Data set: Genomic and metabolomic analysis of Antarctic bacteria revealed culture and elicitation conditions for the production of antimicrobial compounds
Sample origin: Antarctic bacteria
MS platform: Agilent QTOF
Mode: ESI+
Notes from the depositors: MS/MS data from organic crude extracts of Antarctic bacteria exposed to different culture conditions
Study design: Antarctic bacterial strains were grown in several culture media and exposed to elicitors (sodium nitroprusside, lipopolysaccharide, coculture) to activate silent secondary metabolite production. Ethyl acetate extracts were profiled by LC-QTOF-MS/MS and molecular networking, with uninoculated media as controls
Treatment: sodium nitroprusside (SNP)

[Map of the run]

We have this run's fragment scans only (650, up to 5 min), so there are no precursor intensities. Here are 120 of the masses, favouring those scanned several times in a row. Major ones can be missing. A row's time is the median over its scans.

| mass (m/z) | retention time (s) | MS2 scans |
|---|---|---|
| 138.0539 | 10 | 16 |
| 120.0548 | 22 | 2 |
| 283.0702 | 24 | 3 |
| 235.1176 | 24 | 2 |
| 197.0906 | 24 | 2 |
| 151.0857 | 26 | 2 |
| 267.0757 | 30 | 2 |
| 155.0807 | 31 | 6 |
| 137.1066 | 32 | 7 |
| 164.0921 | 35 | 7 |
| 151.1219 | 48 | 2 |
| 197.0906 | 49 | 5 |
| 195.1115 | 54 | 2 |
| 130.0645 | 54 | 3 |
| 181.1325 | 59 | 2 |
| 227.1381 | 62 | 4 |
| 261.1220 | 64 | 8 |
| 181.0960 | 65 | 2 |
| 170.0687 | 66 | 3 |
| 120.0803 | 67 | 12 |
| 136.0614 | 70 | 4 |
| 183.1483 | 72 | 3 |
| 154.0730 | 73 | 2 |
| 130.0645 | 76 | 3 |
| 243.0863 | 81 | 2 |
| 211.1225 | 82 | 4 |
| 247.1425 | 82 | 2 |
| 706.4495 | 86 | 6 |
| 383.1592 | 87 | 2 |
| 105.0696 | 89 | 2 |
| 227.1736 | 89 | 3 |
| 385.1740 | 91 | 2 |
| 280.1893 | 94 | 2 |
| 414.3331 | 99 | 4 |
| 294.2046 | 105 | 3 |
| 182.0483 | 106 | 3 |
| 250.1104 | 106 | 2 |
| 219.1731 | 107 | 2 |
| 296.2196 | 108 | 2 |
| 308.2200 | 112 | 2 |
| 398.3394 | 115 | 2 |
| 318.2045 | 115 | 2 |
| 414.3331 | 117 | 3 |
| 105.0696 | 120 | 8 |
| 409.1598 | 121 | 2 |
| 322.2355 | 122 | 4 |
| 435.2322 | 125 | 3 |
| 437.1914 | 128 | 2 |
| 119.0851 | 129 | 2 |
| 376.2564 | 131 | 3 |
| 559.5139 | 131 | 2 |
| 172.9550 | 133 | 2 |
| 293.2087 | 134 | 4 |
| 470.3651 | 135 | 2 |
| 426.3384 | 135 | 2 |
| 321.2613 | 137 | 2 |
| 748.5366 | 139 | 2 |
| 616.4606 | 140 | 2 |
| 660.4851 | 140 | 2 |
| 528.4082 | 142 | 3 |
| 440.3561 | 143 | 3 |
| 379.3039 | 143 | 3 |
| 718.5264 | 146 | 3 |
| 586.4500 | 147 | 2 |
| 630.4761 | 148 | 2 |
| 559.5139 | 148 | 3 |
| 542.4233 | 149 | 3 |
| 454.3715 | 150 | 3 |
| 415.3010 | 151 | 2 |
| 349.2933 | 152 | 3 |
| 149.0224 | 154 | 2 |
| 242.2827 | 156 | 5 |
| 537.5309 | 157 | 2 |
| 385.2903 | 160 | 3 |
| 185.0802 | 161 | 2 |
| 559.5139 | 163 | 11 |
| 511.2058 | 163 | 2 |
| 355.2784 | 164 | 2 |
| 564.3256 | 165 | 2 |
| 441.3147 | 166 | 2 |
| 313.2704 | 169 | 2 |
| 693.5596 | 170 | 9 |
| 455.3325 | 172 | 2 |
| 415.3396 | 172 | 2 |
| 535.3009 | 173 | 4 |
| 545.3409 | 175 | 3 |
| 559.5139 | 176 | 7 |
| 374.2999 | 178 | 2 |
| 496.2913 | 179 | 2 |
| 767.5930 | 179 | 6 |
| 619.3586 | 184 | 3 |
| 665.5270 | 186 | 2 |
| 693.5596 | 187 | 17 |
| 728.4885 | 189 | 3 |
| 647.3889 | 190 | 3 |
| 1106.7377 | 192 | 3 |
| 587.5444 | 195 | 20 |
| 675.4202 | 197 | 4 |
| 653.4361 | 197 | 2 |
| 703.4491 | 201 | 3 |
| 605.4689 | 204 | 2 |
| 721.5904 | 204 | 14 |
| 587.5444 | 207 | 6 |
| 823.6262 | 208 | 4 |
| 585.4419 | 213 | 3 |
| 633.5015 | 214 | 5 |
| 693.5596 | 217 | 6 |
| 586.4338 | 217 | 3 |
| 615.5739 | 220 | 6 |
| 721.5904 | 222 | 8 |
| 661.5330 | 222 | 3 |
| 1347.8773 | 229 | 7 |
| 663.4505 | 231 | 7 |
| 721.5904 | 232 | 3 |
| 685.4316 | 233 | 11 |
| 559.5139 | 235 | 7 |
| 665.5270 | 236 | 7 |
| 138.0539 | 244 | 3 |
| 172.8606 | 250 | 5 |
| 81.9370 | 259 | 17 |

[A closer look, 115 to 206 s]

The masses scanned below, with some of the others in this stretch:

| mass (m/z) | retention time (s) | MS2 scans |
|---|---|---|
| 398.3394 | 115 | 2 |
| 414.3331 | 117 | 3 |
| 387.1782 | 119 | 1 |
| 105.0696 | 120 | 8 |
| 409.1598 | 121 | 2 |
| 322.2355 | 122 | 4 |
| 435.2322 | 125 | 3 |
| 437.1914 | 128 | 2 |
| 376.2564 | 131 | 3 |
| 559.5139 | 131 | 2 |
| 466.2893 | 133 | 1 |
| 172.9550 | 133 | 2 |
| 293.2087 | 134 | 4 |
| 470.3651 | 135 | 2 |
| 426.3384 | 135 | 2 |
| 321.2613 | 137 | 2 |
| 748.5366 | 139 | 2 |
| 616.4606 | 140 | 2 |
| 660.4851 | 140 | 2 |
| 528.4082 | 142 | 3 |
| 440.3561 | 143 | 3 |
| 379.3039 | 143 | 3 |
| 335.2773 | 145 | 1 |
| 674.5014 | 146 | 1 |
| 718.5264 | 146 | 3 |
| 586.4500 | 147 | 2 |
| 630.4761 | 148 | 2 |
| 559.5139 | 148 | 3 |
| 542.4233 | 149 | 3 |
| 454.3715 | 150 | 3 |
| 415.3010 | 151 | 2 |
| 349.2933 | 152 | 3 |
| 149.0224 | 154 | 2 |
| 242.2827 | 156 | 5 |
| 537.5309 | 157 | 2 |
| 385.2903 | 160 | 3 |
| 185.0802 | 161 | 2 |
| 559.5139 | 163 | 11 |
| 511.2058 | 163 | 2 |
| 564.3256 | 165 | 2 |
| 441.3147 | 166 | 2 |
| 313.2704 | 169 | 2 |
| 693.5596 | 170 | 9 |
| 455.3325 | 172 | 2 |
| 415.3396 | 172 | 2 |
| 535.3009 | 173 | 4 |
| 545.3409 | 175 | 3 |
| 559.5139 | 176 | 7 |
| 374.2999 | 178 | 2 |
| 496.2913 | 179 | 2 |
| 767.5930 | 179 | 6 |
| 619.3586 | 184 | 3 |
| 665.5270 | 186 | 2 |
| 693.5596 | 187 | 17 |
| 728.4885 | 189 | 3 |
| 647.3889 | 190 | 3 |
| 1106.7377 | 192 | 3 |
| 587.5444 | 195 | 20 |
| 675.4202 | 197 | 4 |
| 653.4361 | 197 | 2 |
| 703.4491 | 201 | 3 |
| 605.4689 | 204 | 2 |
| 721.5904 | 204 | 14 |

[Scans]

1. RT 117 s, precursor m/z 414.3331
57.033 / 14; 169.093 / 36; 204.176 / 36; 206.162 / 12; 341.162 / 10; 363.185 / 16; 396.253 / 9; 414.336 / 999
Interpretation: Tentative composition C27H44NO2+. This scan alone may not settle the call.

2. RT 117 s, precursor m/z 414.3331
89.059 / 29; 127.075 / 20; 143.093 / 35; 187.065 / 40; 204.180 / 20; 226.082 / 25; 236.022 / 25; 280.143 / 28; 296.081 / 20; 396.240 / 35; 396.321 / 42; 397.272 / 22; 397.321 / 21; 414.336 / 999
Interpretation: Tentative composition C27H44NO2+. This scan alone may not settle the call.

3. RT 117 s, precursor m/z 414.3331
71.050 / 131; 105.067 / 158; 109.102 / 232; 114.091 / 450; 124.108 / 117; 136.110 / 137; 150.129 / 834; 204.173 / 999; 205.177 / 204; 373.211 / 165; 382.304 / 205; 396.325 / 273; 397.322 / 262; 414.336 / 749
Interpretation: C27H44NO2+; most likely C27H43NO2 as [M+H]+. No structure assigned. Confidence 0.73. Class: Steroids and steroid derivatives.
Peak assignments: 71.050 C4H7O+ | 109.102 C8H13+ | 114.091 C6H12NO+ | 136.110 C9H14N+ | 150.129 C10H16N+ | 204.173 C14H22N+ | 396.325 C27H42NO+ (loss of H2O) | 414.336 C27H44NO2+ (precursor)
Chance of each structure for C27H43NO2 [M+H]+: 0.10 CC1CCC2C(C)C3C(CC4C5CC=C6CC(O)CCC6(C)C5CCC43C)[N+]2([O-])C1 (in silico) | 0.06 Rubijervine, CC1CCC2C(C)C3C(CC4C5CC=C6CC(O)CCC6(C)C5CC(O)C43C)N2C1 | 0.84 other

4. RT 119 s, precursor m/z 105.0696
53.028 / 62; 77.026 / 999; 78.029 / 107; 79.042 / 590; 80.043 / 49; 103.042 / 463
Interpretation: Tentative composition C8H9+.

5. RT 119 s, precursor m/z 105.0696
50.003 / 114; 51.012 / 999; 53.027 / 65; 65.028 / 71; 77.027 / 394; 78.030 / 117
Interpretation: Tentative composition C8H9+. Much of the strong signal is not assigned to this ion.

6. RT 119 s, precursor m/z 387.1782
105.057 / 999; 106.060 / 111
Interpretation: Tentative composition C22H27O6+. This scan alone may not settle the call. Much of the strong signal is not assigned to this ion.

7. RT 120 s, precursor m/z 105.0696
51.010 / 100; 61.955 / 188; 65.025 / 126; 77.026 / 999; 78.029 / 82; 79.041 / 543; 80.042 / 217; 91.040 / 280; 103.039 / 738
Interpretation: Tentative composition C8H9+. This scan alone may not settle the call.

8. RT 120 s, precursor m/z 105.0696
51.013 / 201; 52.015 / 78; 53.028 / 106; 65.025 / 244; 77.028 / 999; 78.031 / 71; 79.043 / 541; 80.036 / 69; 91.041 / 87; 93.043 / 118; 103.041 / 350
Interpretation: Tentative composition C8H9+. This scan alone may not settle the call. Much of the strong signal is not assigned to this ion.

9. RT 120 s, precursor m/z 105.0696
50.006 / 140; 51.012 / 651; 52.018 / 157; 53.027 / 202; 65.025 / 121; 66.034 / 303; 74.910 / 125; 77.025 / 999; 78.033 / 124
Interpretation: Tentative composition C8H9+. Much of the strong signal is not assigned to this ion.

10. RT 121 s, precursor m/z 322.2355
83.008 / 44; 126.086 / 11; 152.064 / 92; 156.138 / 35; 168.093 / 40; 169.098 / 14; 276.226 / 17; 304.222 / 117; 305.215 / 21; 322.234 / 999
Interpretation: Tentative composition C19H32NO3+. This scan alone may not settle the call.

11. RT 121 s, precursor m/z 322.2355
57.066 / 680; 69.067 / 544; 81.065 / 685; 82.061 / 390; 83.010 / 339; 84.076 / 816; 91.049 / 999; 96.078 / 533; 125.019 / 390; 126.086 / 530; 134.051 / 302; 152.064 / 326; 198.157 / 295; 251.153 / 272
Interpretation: Tentative composition C19H32NO3+. Much of the strong signal is not assigned to this ion.

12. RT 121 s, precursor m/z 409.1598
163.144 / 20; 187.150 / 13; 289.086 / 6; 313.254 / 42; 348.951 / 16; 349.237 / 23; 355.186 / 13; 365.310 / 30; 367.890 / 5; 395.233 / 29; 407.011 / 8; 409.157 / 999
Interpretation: Tentative composition C22H26NaO6+. This scan alone may not settle the call.

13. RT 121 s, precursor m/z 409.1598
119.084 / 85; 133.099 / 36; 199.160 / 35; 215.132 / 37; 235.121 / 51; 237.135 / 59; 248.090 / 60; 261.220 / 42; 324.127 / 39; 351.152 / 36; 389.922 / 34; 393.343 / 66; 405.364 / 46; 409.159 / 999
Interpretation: Tentative composition C22H26NaO6+. This scan alone may not settle the call.

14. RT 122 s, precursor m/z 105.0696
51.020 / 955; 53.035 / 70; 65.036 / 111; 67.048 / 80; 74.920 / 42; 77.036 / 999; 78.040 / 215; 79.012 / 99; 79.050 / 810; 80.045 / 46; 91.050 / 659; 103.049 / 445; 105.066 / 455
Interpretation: Composition C8H9+; not identified further. This scan alone may not settle the call. Much of the strong signal is not assigned to this ion.

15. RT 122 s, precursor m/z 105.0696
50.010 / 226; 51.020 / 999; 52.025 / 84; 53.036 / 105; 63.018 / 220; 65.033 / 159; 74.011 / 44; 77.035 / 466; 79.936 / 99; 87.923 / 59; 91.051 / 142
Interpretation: Tentative composition C8H9+. Much of the strong signal is not assigned to this ion.

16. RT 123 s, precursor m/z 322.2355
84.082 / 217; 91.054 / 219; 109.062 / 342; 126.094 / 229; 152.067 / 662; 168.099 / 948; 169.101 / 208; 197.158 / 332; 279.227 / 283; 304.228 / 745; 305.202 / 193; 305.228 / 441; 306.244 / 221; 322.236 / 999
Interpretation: Tentative composition C19H32NO3+. This scan alone may not settle the call.

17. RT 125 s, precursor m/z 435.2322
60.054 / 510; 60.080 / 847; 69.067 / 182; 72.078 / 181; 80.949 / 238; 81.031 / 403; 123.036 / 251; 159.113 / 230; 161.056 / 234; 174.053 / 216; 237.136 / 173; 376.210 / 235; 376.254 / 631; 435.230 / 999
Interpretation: Low-mass fragments fit 60.080 C3H10N+. Formula: undetermined. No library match.

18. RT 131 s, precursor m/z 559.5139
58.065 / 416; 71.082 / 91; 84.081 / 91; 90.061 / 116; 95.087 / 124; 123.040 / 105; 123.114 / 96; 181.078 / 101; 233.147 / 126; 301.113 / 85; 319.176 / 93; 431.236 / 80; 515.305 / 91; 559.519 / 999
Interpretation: Low-mass fragments fit 95.087 C7H11+, 84.081 C5H10N+, 58.065 C3H8N+. Formula: undetermined. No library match.

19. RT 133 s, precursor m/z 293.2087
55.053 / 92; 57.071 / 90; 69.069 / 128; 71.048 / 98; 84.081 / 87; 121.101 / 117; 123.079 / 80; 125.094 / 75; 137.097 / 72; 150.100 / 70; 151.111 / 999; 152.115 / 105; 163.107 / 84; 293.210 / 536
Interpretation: Tentative composition C18H29O3+. Confidence 0.86.
Peak assignments: 55.053 C4H7+ | 57.071 C4H9+ | 69.069 C5H9+ | 71.048 C4H7O+ | 121.101 C9H13+ (loss of C9H16O3) | 123.079 C8H11O+ (loss of C10H18O2) | 125.094 C8H13O+ (loss of C10H16O2) | 137.097 C9H13O+ (loss of C9H16O2) | 151.111 C10H15O+ (loss of C8H14O2) | 293.210 C18H29O3+ (precursor)

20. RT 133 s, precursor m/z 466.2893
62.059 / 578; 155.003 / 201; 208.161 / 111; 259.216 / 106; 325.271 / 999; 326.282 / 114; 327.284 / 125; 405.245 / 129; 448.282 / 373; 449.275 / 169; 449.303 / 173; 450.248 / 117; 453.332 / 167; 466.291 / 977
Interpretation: Fragments are those of a lysophosphatidylethanolamine. Mass fits LPE 17:1, C22H44NO7P, as [M+H]+.
Peak assignments: 62.059 C2H8NO+ | 325.271 C20H37O3+ (loss of C2H8NO4P) | 448.282 C22H43NO6P+ (loss of H2O) | 466.291 C22H45NO7P+ (precursor)

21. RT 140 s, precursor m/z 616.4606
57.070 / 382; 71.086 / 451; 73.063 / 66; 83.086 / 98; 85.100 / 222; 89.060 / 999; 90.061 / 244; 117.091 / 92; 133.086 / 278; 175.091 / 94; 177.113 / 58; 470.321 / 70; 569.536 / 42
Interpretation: C30H66NO11+; most likely C30H62O11 as [M+NH4]+. No structure assigned. Confidence 0.96. Class: Organooxygen compounds.
Peak assignments: 57.070 C4H9+ | 71.086 C5H11+ | 83.086 C6H11+ | 85.100 C6H13+ | 89.060 C4H9O2+ | 117.091 C6H13O2+ | 133.086 C6H13O3+ | 177.113 C8H17O4+
Chance of each structure for C30H62O11 [M+NH4]+: 0.46 CCCCCCCCCCOCCOCCOCCOCCOCCOCCOCCOCCOCCOCCO | 0.54 other

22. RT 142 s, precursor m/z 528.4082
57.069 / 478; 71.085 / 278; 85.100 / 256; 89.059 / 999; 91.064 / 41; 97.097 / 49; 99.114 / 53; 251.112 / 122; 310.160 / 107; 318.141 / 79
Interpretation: C26H58NO9+; most likely C26H54O9 as [M+NH4]+. No structure assigned. Confidence 0.95. Class: Organooxygen compounds.
Peak assignments: 57.069 C4H9+ | 71.085 C5H11+ | 85.100 C6H13+ | 89.059 C4H9O2+ | 251.112 C10H19O7+
Chance of each structure for C26H54O9 [M+NH4]+: 0.51 CCCCCCCCCCOCCOCCOCCOCCOCCOCCOCCOCCO | 0.49 other

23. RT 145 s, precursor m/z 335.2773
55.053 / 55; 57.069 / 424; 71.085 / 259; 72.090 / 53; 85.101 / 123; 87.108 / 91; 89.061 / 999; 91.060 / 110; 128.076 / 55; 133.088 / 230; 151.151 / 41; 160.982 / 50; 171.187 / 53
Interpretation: C18H39O5+; most likely C18H38O5 as [M+H]+. No structure assigned. Confidence 0.94. Class: Organooxygen compounds.
Peak assignments: 55.053 C4H7+ | 57.069 C4H9+ | 71.085 C5H11+ | 85.101 C6H13+
Chance of each structure for C18H38O5 [M+H]+: 0.46 2-[2-[2-(2-decoxyethoxy)ethoxy]ethoxy]ethanol, CCCCCCCCCCOCCOCCOCCOCCO | 0.06 2-[2-[2-[2-(3-methylnonoxy)ethoxy]ethoxy]ethoxy]ethanol, CCCCCCC(C)CCOCCOCCOCCOCCO | 0.48 other

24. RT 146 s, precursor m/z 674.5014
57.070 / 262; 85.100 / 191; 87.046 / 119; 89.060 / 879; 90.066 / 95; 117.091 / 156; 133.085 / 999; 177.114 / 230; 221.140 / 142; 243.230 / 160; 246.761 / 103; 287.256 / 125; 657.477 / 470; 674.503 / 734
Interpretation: Composition C33H72NO12+; not identified further. Confidence 0.93. Class: Organooxygen compounds.
Peak assignments: 57.070 C4H9+ | 85.100 C6H13+ | 89.060 C4H9O2+ | 117.091 C6H13O2+ | 133.085 C6H13O3+ | 243.230 C15H31O2+ | 287.256 C17H35O3+ | 657.477 C33H69O12+ (loss of NH3) | 674.503 C33H72NO12+ (precursor)

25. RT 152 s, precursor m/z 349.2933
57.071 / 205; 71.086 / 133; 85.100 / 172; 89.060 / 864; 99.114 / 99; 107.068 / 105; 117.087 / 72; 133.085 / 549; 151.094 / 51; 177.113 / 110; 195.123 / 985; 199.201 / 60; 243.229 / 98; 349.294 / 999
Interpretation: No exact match. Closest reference: 3,6,9,12-Tetraoxatetracosan-1-ol, CCCCCCCCCCCCOCCOCCOCCOCCO ([M+H]+ 363.3105), shifted by -14.0157 (-CH2). Likely C19H40O5, observed as [M+H]+. The scaffold is a hypothesis.
Peak assignments: 57.071 C4H9+ | 71.086 C5H11+ | 85.100 C6H13+ | 195.123 C8H19O5+ (loss of C11H22) | 243.229 C15H31O2+ (loss of C4H10O3) | 349.294 C19H41O5+ (precursor)

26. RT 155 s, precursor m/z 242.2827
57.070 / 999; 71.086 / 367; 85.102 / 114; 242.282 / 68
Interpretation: Composition C16H36N+; not identified further. Confidence 1.00.
Peak assignments: 57.070 C4H9+ (loss of C12H27N) | 71.086 C5H11+ (loss of C11H25N) | 85.102 C6H13+ (loss of C10H23N) | 242.282 C16H36N+ (precursor)

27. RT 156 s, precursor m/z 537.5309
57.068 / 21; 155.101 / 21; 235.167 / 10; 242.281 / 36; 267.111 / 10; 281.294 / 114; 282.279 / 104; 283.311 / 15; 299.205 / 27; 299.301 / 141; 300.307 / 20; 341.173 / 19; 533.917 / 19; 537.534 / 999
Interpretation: Tentative composition C34H69N2O2+.

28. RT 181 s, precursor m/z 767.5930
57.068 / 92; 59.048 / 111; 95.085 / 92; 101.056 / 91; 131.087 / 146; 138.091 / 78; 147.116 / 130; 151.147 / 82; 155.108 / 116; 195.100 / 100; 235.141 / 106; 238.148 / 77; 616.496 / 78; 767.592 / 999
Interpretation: Tentative composition C45H84O7P+.

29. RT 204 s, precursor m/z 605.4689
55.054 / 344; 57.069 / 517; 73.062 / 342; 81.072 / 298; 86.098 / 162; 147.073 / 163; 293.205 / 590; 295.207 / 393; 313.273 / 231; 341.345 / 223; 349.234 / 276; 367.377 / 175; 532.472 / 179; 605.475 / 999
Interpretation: Low-mass fragments fit 86.098 C5H12N+, 57.069 C4H9+, 55.054 C4H7+. Formula: undetermined. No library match.

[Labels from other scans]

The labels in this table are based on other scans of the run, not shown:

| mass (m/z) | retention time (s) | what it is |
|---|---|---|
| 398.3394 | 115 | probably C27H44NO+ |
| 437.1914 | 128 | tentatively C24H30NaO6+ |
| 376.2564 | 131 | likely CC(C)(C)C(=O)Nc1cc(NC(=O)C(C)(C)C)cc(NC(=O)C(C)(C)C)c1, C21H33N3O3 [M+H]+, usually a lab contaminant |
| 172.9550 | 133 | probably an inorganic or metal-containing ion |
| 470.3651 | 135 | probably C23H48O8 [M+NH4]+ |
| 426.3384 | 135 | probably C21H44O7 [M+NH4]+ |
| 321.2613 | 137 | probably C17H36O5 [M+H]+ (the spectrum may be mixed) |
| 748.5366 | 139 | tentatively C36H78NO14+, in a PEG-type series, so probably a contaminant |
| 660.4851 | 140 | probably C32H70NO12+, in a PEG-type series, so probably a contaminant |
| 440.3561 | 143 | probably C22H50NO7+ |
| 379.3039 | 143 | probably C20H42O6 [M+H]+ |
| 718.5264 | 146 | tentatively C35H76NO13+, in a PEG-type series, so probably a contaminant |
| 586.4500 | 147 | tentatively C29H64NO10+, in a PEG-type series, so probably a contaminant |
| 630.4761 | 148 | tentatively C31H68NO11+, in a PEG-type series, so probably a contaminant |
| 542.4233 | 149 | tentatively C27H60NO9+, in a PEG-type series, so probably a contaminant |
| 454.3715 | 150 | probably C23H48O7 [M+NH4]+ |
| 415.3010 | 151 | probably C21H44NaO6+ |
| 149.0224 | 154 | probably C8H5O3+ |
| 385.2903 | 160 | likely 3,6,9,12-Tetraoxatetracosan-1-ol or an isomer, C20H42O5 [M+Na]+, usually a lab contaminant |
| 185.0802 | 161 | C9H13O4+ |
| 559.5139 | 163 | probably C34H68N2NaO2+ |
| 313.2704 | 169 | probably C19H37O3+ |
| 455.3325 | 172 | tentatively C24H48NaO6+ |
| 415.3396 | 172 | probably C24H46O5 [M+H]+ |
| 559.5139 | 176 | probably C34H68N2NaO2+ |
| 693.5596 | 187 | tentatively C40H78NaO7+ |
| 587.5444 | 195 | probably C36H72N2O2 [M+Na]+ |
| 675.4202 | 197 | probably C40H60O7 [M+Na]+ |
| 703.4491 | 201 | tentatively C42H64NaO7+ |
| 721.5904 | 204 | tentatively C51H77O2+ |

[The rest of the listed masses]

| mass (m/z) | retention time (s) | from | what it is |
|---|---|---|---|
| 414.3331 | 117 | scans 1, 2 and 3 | probably C27H43NO2 [M+H]+ |
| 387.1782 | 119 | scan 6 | tentatively C22H27O6+ (the spectrum may be mixed) |
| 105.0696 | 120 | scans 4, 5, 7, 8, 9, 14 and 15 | tentatively C8H9+ |
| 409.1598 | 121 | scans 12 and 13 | tentatively C22H26NaO6+ |
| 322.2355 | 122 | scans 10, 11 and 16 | tentatively C19H32NO3+ |
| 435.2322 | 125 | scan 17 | unassigned |
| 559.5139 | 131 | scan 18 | unassigned |
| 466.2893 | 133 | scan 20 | LPE 17:1, C22H44NO7P [M+H]+ |
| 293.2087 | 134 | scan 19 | tentatively C18H29O3+ |
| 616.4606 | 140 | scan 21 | probably C30H62O11 [M+NH4]+, in a PEG-type series, so probably a contaminant |
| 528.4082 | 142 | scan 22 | probably C26H54O9 [M+NH4]+, in a PEG-type series, so probably a contaminant |
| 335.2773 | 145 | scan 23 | probably C18H38O5 [M+H]+ |
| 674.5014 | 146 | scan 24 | C33H72NO12+, in a PEG-type series, so probably a contaminant |
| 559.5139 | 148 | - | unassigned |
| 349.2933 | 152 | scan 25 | probably C19H40O5 [M+H]+ |
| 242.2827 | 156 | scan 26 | C16H36N+ |
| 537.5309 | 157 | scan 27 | tentatively C34H69N2O2+ |
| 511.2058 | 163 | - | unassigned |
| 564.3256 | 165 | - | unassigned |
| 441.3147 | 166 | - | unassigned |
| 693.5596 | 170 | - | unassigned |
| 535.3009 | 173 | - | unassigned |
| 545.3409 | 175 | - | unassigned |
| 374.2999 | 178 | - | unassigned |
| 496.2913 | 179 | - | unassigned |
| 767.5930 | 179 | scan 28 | tentatively C45H84O7P+ |
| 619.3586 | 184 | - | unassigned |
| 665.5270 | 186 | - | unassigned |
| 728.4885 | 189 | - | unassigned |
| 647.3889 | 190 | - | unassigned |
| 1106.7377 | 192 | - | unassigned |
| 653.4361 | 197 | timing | probably [M+H]+ of the molecule that gives 675.4202 (C40H60O7) |
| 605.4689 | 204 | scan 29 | unassigned |

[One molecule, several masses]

- At 197 s, 2 masses probably come from one molecule, C40H60O7: 675.4202 [M+Na]+ and 653.4361 [M+H]+.